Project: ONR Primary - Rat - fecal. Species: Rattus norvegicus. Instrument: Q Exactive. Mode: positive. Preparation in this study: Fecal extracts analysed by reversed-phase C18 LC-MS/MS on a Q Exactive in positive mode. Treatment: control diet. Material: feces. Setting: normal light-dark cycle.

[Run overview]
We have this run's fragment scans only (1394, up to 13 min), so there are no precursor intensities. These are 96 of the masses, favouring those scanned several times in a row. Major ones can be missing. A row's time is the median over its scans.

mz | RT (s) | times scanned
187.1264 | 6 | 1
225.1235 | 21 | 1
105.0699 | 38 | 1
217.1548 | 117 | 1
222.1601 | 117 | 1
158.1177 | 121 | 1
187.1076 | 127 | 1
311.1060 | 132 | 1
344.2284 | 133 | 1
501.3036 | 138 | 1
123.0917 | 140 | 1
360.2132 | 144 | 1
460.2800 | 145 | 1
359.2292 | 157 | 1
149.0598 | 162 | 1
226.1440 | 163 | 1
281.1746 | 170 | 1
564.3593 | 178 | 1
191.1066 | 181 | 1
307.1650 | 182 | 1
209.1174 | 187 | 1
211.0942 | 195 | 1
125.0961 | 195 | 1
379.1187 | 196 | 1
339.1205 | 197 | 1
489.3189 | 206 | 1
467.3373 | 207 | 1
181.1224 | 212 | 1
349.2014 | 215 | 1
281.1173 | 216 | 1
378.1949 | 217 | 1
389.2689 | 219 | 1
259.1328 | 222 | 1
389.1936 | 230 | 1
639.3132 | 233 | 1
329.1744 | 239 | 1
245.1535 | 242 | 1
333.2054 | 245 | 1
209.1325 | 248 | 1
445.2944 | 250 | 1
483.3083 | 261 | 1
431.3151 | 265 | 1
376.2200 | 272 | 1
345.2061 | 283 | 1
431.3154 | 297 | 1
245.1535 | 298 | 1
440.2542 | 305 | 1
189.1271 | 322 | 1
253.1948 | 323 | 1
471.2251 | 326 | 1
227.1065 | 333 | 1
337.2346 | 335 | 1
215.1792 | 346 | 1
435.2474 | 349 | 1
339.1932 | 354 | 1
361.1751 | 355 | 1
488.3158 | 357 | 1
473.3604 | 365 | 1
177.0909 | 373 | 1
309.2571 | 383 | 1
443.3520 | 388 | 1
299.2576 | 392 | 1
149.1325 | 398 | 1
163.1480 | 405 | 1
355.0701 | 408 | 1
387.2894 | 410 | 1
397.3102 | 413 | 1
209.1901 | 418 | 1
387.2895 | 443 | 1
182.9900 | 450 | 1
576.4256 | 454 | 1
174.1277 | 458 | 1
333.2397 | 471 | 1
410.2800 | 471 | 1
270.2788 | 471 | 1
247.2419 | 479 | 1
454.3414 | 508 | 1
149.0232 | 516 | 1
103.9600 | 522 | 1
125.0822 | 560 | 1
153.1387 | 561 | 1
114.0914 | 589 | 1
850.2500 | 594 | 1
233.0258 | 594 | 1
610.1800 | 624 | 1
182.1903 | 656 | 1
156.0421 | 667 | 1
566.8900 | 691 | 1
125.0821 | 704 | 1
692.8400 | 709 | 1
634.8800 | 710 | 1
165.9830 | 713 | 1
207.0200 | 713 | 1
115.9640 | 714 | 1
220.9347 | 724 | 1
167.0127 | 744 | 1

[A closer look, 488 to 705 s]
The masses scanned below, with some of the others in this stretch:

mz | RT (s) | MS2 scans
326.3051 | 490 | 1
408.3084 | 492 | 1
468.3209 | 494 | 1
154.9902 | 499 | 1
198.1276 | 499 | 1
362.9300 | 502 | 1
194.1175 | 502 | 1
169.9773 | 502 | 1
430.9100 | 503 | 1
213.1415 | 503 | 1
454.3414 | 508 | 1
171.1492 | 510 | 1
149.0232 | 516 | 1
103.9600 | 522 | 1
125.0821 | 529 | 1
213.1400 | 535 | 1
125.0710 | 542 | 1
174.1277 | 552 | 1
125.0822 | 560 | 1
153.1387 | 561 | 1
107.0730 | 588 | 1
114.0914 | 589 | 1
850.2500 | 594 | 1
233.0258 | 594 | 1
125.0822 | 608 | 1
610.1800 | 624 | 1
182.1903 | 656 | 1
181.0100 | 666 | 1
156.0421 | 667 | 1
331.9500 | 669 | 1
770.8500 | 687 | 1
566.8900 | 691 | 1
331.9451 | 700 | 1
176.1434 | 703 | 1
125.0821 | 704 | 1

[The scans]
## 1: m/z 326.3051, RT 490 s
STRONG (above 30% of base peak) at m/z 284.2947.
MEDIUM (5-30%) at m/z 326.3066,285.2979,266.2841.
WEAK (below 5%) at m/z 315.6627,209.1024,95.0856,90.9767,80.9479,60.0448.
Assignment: The ion is C20H40NO2+.
Peak assignments:
266.2841: C18H36N+ (C2H4O2 lost)
284.2947: C18H38NO+ (C2H2O lost)
326.3066: C20H40NO2+ (precursor)

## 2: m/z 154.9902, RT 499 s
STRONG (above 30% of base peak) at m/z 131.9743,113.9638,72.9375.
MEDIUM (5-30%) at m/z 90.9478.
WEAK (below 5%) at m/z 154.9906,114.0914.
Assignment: Reads as inorganic or metal-containing ion.

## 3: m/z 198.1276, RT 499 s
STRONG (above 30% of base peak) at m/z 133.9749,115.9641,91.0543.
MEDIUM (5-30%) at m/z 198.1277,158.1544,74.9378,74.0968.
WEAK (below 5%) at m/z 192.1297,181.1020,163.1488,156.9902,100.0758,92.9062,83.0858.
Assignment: The ion is C14H16N+. Much of the strong signal is not assigned to this ion.

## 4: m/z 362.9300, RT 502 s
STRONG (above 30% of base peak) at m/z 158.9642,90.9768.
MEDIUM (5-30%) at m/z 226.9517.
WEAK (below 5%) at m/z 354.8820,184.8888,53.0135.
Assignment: Reads as salt cluster ion.

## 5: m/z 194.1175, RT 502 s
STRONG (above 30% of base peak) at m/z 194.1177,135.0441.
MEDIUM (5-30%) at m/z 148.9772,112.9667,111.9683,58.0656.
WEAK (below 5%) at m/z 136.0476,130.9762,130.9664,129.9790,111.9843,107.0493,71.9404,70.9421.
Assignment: Likely formula C11H16NO2 ([M]+, ion C11H16NO2+).
Ranked candidates for C11H16NO2 [M]+:
(4-carboxyphenyl)methyl-trimethylazanium, C[N+](C)(C)Cc1ccc(C(=O)O)cc1 (53%)
not listed (47%)
Peak assignments:
58.0656: C3H8N+
107.0493: C7H7O+ (C4H9NO lost)
135.0441: C8H7O2+ (C3H9N lost)
194.1177: C11H16NO2+ (precursor)

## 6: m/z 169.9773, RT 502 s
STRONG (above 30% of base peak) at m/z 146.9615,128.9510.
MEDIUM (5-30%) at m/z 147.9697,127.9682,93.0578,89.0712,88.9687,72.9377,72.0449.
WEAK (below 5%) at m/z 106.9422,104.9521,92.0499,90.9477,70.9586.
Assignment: Reads as inorganic or metal-containing ion.

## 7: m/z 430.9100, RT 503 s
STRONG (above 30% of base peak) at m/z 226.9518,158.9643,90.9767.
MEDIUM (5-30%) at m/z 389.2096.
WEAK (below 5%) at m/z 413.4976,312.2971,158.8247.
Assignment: Reads as salt cluster ion.

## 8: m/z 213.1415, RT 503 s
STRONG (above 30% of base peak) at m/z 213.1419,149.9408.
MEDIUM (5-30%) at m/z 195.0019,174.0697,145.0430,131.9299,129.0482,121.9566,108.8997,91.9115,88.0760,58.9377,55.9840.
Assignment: Reads as inorganic or metal-containing ion. This scan alone may not settle the call.

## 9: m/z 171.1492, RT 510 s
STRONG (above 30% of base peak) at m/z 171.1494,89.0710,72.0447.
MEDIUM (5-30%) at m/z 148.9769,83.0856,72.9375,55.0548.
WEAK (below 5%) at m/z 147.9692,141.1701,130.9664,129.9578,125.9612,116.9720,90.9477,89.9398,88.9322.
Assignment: [M+H]+ of C9H18N2O; best candidate, uncertain: 3-Cyclohexyl-1,1-dimethylurea, CN(C)C(=O)NC1CCCCC1.
Ranked candidates for C9H18N2O [M+H]+:
3-Cyclohexyl-1,1-dimethylurea, CN(C)C(=O)NC1CCCCC1 (59%)
not listed (41%)
Peak assignments:
55.0548: C4H7+
72.0447: C3H6NO+ (C6H13N lost)
83.0856: C6H11+ (C3H8N2O lost)
89.0710: C3H9N2O+ (C6H10 lost)
171.1494: C9H19N2O+ (precursor)

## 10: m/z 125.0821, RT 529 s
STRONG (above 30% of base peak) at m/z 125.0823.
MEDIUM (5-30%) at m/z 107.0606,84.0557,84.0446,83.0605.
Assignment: The ion is C5H9N4+.
Peak assignments:
83.0605: C4H7N2+ (CH2N2 lost)
84.0557: C3H6N3+ (C2H3N lost)
125.0823: C5H9N4+ (precursor)

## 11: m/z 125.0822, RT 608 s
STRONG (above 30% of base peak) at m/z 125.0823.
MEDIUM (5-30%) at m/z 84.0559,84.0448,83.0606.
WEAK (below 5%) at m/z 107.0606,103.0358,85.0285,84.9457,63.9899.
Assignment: The ion is C5H9N4+.
Peak assignments:
83.0606: C4H7N2+ (CH2N2 lost)
84.0559: C3H6N3+ (C2H3N lost)
125.0823: C5H9N4+ (precursor)

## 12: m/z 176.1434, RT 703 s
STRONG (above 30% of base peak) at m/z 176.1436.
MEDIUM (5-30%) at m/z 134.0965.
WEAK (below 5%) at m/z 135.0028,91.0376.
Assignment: The ion is C12H18N+.
Peak assignments:
134.0965: C9H12N+ (C3H6 lost)
176.1436: C12H18N+ (precursor)

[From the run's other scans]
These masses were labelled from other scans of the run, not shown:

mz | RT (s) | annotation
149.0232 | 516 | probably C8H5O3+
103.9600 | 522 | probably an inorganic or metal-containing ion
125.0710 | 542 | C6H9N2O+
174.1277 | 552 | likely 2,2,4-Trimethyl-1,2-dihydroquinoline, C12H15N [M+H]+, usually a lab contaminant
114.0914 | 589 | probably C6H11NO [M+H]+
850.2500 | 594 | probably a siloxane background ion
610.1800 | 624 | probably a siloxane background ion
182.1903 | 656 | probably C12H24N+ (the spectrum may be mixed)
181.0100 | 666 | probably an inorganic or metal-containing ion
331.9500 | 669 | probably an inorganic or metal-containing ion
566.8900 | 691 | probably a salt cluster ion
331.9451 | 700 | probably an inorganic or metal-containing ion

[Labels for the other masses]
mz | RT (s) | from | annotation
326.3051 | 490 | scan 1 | C20H40NO2+
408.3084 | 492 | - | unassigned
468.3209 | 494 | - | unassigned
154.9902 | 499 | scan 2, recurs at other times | probably an inorganic or metal-containing ion (perhaps background, or a peak's tail)
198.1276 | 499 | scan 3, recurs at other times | probably C14H16N+ (the spectrum may be mixed) (perhaps background, or a peak's tail)
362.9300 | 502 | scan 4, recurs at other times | probably a salt cluster ion (perhaps background, or a peak's tail)
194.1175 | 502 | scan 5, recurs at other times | probably C11H16NO2 [M]+ (perhaps background, or a peak's tail)
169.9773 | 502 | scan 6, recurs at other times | probably an inorganic or metal-containing ion (perhaps background, or a peak's tail)
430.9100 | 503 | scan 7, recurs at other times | probably a salt cluster ion (perhaps background, or a peak's tail)
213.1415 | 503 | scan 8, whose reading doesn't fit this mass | unassigned
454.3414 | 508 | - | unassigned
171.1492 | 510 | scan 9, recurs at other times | tentatively 3-Cyclohexyl-1,1-dimethylurea, C9H18N2O [M+H]+ (perhaps background, or a peak's tail)
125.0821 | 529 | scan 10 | C5H9N4+
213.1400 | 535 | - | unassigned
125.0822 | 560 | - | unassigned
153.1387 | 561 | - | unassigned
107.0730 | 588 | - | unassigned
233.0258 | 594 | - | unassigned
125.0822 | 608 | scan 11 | C5H9N4+
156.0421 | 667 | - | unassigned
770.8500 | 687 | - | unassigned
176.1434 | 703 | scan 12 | C12H18N+
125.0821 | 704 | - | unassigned